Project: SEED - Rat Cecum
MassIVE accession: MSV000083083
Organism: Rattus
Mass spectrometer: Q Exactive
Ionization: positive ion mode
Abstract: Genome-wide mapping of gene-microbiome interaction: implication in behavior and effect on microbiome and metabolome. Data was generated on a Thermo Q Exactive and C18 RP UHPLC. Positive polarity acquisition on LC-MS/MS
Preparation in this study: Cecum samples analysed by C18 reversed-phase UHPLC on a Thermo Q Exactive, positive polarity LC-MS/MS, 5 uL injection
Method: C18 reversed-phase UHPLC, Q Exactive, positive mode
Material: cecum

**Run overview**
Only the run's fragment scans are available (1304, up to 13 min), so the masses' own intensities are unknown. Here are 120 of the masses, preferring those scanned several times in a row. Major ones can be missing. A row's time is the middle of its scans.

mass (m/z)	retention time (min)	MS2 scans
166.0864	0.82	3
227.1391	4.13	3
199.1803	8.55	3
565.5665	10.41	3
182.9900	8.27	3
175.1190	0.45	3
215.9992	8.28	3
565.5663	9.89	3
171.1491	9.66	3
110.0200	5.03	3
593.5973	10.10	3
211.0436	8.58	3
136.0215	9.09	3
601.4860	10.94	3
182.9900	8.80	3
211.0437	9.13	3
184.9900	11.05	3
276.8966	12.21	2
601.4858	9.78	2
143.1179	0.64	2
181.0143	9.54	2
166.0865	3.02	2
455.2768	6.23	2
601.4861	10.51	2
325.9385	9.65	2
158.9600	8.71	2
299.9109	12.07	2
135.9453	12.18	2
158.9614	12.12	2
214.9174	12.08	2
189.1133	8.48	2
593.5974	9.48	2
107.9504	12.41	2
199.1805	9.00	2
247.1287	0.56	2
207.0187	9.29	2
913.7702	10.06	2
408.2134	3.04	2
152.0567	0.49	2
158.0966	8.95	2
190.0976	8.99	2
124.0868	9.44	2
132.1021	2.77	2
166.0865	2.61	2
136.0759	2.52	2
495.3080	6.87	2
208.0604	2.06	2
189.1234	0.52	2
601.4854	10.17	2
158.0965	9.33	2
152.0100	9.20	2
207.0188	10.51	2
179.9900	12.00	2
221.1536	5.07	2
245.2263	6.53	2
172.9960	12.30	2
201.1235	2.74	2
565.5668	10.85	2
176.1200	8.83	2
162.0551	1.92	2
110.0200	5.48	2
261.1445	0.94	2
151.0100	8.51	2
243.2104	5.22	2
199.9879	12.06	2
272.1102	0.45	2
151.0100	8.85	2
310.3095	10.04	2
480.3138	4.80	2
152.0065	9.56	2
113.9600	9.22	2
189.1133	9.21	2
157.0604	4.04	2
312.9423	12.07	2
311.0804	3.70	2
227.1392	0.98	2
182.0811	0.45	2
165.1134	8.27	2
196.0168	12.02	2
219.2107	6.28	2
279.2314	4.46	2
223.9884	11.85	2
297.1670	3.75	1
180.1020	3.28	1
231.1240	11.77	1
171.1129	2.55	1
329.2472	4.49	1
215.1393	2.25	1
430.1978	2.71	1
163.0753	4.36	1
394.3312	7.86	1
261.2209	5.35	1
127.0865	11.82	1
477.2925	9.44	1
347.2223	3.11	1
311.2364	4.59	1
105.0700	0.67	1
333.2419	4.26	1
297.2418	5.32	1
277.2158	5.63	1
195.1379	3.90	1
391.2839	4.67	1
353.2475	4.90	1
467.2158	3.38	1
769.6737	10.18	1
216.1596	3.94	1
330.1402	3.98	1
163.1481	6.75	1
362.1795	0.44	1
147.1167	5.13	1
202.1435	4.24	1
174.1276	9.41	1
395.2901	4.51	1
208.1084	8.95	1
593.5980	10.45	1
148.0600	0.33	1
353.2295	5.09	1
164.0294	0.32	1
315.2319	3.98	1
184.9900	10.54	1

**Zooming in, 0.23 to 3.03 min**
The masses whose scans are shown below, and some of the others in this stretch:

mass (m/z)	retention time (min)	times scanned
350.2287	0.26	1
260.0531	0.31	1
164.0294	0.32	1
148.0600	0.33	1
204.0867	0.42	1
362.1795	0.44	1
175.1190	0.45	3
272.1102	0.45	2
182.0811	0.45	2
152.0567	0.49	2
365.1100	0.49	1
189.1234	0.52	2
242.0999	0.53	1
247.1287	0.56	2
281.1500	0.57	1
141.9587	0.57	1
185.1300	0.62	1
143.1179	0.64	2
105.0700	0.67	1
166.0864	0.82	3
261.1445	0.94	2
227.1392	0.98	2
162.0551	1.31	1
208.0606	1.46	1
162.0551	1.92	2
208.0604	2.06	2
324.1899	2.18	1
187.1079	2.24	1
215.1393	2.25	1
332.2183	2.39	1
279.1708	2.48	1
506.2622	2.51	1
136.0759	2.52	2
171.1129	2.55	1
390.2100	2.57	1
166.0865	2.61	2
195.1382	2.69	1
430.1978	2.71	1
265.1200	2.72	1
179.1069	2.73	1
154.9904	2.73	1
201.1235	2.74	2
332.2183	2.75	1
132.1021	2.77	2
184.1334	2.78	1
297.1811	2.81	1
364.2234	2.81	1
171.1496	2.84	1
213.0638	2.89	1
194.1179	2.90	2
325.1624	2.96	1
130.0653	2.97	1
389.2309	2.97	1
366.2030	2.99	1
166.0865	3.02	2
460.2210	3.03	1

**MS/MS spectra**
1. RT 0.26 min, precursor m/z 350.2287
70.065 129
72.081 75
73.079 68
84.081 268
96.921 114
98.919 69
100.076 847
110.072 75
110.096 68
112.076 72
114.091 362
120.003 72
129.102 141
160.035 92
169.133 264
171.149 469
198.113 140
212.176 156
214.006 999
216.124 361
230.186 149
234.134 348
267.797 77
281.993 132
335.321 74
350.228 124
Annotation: Ion C15H32N3O6+, likely [M+H]+ of C15H31N3O6; structure open. (p = 0.72).
Peaks: 350.228: C15H32N3O6+ precursor | 234.134: C10H20NO5+ loss of C5H12N2O | 230.186: C11H24N3O2+ loss of C4H8O4 | 216.124: C10H18NO4+ loss of C5H14N2O2 | 212.176: C11H22N3O+ loss of C4H10O5 | 171.149: C9H19N2O+ loss of C6H13NO5 | 169.133: C9H17N2O+ loss of C6H15NO5 | 160.035: C4H6N3O4+ | 129.102: C6H13N2O+ | 114.091: C6H12NO+ | 112.076: C6H10NO+ | 110.096: C7H12N+ | 110.072: C5H8N3+ | 100.076: C5H10NO+ | 84.081: C5H10N+ | 72.081: C4H10N+ | 70.065: C4H8N+

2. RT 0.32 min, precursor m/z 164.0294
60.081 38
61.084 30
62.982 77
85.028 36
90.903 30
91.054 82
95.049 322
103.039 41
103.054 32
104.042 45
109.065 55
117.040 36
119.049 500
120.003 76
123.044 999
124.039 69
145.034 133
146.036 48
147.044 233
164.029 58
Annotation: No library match. Formula: undetermined. Small ions: 91.054 C7H7+.

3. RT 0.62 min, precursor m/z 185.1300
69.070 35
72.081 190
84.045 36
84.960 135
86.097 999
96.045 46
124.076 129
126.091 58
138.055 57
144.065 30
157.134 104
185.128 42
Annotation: Ion C9H17N2O2+, likely [M+H]+ of C9H16N2O2; structure open. (p = 0.81).
Peaks: 185.128: C9H17N2O2+ precursor | 157.134: C8H17N2O+ loss of CO | 126.091: C7H12NO+ loss of C2H5NO | 124.076: C7H10NO+ loss of C2H7NO | 96.045: C5H6NO+ loss of C4H11NO | 86.097: C5H12N+ loss of C4H5NO2 | 72.081: C4H10N+ loss of C5H7NO2

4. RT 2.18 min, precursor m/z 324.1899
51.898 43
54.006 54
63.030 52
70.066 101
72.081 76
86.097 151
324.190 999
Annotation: Ion C14H27N3NaO4+, likely [M+Na]+ of C14H27N3O4; structure open. This scan alone may not settle the call. (p = 0.80).
Peaks: 324.190: C14H27N3NaO4+ precursor | 86.097: C5H12N+ | 72.081: C4H10N+ | 70.066: C4H8N+

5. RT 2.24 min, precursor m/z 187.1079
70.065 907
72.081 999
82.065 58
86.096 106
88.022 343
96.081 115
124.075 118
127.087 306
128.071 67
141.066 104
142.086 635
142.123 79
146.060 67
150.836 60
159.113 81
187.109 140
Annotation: Ion C8H15N2O3+, likely [M+H]+ of C8H14N2O3; structure open. (p = 0.72).
Peaks: 187.109: C8H15N2O3+ precursor | 159.113: C7H15N2O2+ loss of CO | 142.086: C7H12NO2+ loss of CH3NO | 141.066: C6H9N2O2+ loss of C2H6O | 128.071: C6H10NO2+ loss of C2H5NO | 127.087: C6H11N2O+ loss of C2H4O2 | 124.075: C7H10NO+ loss of CH5NO2 | 96.081: C6H10N+ loss of C2H5NO3 | 86.096: C5H12N+ loss of C3H3NO3 | 82.065: C5H8N+ loss of C3H7NO3 | 72.081: C4H10N+ loss of C4H5NO3 | 70.065: C4H8N+ loss of C4H7NO3
Structure candidates for C8H14N2O3 [M+H]+, most likely first: 33% H-pro-ala-oh, CC(NC(=O)C1CCCN1)C(=O)O | 3% 3-(hydroxymethyl)-6-propan-2-ylpiperazine-2,5-dione, CC(C)C1NC(=O)C(CO)NC1=O | 64% something else

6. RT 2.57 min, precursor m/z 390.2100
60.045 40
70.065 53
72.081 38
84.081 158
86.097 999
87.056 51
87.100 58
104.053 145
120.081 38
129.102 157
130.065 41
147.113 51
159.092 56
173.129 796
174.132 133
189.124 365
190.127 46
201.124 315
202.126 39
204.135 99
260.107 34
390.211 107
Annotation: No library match. Formula: undetermined. Small ions: 173.129 C8H17N2O2+, 159.092 C10H11N2+, 147.113 C6H15N2O2+, 129.102 C6H13N2O+, 87.056 C3H7N2O+, 86.097 C5H12N+, 84.081 C5H10N+, 70.065 C4H8N+. Commonly read as 86.097 (leucine or isoleucine immonium), 84.081 (lysine or pipecolate immonium), though other structures fit.

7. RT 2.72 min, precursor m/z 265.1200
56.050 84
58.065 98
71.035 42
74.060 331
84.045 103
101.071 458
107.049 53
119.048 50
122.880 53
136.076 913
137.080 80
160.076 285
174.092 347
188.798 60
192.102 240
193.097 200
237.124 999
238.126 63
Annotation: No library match. Formula: undetermined. Small ions: 136.076 C8H10NO+, 107.049 C7H7O+, 101.071 C4H9N2O+, 84.045 C4H6NO+, 74.060 C3H8NO+, 58.065 C3H8N+, 56.050 C3H6N+. Commonly read as 136.076 (tyrosine immonium), though other structures fit.

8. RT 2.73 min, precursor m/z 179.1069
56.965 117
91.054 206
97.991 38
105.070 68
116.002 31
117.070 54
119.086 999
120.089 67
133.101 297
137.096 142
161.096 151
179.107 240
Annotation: Ion C11H15O2+, likely [M+H]+ of C11H14O2; structure open. (p = 0.78).
Peaks: 179.107: C11H15O2+ precursor | 161.096: C11H13O+ loss of H2O | 137.096: C9H13O+ loss of C2H2O | 133.101: C10H13+ loss of CH2O2 | 119.086: C9H11+ loss of C2H4O2 | 117.070: C9H9+ loss of C2H6O2 | 105.070: C8H9+ loss of C3H6O2 | 91.054: C7H7+ loss of C4H8O2

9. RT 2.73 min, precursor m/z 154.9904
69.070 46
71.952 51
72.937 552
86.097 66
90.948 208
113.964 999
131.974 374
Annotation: Reads as inorganic or metal-containing ion. (p = 0.80)

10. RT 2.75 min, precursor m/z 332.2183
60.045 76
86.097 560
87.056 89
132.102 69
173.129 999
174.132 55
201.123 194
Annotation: Ion C15H30N3O5+, likely [M+H]+ of C15H29N3O5; structure open. (p = 0.99).
Peaks: 201.123: C9H17N2O3+ loss of C6H13NO2 | 173.129: C8H17N2O2+ loss of C7H13NO3 | 132.102: C6H14NO2+ | 87.056: C3H7N2O+ | 86.097: C5H12N+ | 60.045: C2H6NO+
Structure candidates for C15H29N3O5 [M+H]+, most likely first: 16% Ser-Ile-Ile, CCC(C)C(NC(=O)C(NC(=O)C(N)CO)C(C)CC)C(=O)O | 10% Ser-Ile-Leu, CCC(C)C(NC(=O)C(N)CO)C(=O)NC(CC(C)C)C(=O)O | 4% Ser-Leu-Leu, CC(C)CC(NC(=O)C(CC(C)C)NC(=O)C(N)CO)C(=O)O | 4% Ser-Leu-Ile, CCC(C)C(NC(=O)C(CC(C)C)NC(=O)C(N)CO)C(=O)O | 66% something else

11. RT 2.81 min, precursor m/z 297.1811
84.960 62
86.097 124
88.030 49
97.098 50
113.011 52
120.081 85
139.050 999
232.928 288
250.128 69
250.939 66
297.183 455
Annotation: Ion C15H25N2O4+, likely [M+H]+ of C15H24N2O4; structure open. This scan alone may not settle the call. (p = 0.78).
Peaks: 297.183: C15H25N2O4+ precursor | 139.050: C6H7N2O2+ loss of C9H18O2 | 120.081: C8H10N+ loss of C7H15NO4 | 86.097: C5H12N+
Structure candidates for C15H24N2O4 [M+H]+, most likely first: 10% CCOC(=O)c1cnn(C)c1COC1CCCC(OC)C1 | 90% something else

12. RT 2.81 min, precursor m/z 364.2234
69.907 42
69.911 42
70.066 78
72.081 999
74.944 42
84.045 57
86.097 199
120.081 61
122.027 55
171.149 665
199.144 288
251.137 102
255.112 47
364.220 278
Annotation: Likely Val-Val-Phe, CC(C)C(N)C(=O)NC(C(=O)NC(Cc1ccccc1)C(=O)O)C(C)C or a close isomer (C19H29N3O4, [M+H]+). (p = 0.74).
Peaks: 364.220: C19H30N3O4+ precursor | 199.144: C10H19N2O2+ loss of C9H11NO2 | 171.149: C9H19N2O+ loss of C10H11NO3 | 120.081: C8H10N+ | 86.097: C5H12N+ | 84.045: C4H6NO+ | 72.081: C4H10N+ | 70.066: C4H8N+

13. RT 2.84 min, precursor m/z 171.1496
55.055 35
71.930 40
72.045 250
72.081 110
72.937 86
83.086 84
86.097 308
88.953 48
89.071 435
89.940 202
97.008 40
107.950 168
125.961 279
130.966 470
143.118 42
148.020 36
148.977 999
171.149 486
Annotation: Best ion formula, uncertain: C9H19N2O+. Much of the strong signal is not assigned to this ion.

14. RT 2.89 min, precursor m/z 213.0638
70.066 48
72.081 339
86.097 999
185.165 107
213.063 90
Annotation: Best ion formula, uncertain: C10H10N2NaO2+. This ion alone may not settle the call. Much of the strong signal is not assigned to this ion.

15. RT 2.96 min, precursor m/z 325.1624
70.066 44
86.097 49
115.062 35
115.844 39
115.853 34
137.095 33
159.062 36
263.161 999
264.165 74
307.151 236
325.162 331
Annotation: The ion is C15H26NaO6+. This scan alone may not settle the call. (p = 0.91).
Peaks: 325.162: C15H26NaO6+ precursor | 307.151: C15H24NaO5+ loss of H2O | 263.161: C14H24NaO3+ loss of CH2O3

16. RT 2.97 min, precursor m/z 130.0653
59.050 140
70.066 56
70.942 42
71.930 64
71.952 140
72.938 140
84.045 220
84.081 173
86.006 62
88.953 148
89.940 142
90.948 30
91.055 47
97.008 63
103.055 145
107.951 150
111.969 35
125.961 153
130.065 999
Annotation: The ion is C9H8N+. This ion alone may not settle the call. Much of the strong signal is not assigned to this ion.

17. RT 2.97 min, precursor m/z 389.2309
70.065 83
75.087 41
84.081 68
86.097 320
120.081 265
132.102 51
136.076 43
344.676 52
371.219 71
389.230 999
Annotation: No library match. Formula candidates: C22H30N4NaO+, score 0.09. Small ions: 132.102 C6H14NO2+, 120.081 C8H10N+, 86.097 C5H12N+, 84.081 C5H10N+, 70.065 C4H8N+. Commonly read as 120.081 (phenylalanine immonium), 86.097 (leucine or isoleucine immonium), 84.081 (lysine or pipecolate immonium), though other structures fit.

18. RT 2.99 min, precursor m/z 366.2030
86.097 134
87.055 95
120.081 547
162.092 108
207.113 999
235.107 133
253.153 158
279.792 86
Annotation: Ion C18H28N3O5+, likely [M+H]+ of C18H27N3O5; structure open. (p = 0.98).
Peaks: 235.107: C12H15N2O3+ loss of C6H13NO2 | 207.113: C11H15N2O2+ loss of C7H13NO3 | 162.092: C10H12NO+ | 120.081: C8H10N+ | 87.055: C3H7N2O+ | 86.097: C5H12N+
Structure candidates for C18H27N3O5 [M+H]+, most likely first: 20% Ser-Phe-Leu, CC(C)CC(NC(=O)C(Cc1ccccc1)NC(=O)C(N)CO)C(=O)O | 14% Ser-Phe-Ile, CCC(C)C(NC(=O)C(Cc1ccccc1)NC(=O)C(N)CO)C(=O)O | 66% something else

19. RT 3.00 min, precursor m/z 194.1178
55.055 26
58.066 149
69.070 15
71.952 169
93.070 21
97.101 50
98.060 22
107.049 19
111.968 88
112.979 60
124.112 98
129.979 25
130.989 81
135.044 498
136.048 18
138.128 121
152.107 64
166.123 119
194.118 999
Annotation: Ion C11H16NO2+, likely [M]+ of C11H16NO2; structure open. (p = 0.77).
Peaks: 194.118: C11H16NO2+ precursor | 166.123: C10H16NO+ loss of CO | 152.107: C9H14NO+ loss of C2H2O | 138.128: C9H16N+ loss of C2O2 | 135.044: C8H7O2+ loss of C3H9N | 124.112: C8H14N+ loss of C3H2O2 | 98.060: C5H8NO+ loss of C6H8O | 97.101: C7H13+ loss of C4H3NO2 | 93.070: C7H9+ loss of C4H7NO2 | 58.066: C3H8N+ loss of C8H8O2 | 55.055: C4H7+ loss of C7H9NO2
Structure candidates for C11H16NO2 [M]+, most likely first: 48% (4-carboxyphenyl)methyl-trimethylazanium, C[N+](C)(C)Cc1ccc(C(=O)O)cc1 | 3% (3-carboxyphenyl)methyl-trimethylazanium, C[N+](C)(C)Cc1cccc(C(=O)O)c1 | 49% something else

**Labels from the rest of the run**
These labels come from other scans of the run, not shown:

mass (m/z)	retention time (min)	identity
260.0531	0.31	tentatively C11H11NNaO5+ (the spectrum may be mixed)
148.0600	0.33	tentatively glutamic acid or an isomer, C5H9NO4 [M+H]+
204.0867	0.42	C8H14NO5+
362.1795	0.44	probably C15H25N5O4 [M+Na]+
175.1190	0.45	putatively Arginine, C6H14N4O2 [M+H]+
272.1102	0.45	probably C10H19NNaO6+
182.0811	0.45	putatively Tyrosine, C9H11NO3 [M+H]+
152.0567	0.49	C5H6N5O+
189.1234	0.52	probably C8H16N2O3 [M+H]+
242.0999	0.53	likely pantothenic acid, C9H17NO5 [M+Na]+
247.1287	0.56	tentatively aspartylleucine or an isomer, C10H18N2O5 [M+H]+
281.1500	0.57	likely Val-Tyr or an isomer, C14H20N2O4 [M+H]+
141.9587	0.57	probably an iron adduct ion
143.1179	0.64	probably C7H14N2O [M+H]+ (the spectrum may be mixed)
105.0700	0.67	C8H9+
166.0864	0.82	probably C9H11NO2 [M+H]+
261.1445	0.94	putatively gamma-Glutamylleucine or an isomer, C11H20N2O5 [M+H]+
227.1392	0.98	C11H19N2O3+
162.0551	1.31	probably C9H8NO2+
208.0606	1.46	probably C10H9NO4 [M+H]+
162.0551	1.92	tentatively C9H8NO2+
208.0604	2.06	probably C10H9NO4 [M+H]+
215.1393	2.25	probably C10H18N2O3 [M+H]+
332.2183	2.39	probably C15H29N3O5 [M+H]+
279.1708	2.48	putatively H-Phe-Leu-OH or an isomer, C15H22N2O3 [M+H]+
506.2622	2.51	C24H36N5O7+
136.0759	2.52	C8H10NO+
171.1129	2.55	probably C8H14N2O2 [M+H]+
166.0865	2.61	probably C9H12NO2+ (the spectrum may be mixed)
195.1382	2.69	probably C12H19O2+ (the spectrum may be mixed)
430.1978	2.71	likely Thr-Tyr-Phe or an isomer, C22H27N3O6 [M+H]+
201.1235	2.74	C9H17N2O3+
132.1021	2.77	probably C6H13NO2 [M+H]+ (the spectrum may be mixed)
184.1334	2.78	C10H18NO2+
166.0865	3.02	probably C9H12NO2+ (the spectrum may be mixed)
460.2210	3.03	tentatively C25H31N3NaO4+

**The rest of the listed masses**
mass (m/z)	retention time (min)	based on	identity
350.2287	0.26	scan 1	probably C15H31N3O6 [M+H]+
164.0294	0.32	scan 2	unknown
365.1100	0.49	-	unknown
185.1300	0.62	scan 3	probably C9H16N2O2 [M+H]+
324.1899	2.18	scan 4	probably C14H27N3O4 [M+Na]+
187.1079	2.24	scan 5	probably C8H14N2O3 [M+H]+
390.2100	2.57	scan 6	unknown
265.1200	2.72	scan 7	unknown
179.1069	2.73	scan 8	probably C11H14O2 [M+H]+
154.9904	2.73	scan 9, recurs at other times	probably an inorganic or metal-containing ion (perhaps background, or a peak's tail)
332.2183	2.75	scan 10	probably C15H29N3O5 [M+H]+
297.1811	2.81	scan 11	probably C15H24N2O4 [M+H]+
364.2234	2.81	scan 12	likely Val-Val-Phe or an isomer, C19H29N3O4 [M+H]+
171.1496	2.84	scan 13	tentatively C9H19N2O+ (the spectrum may be mixed)
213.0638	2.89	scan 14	tentatively C10H10N2NaO2+ (the spectrum may be mixed)
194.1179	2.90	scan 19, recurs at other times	probably C11H16NO2 [M]+ (perhaps background, or a peak's tail)
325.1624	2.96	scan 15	probably C15H26NaO6+
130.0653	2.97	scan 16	probably C9H8N+ (the spectrum may be mixed)
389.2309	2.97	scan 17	unknown
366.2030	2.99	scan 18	probably C18H27N3O5 [M+H]+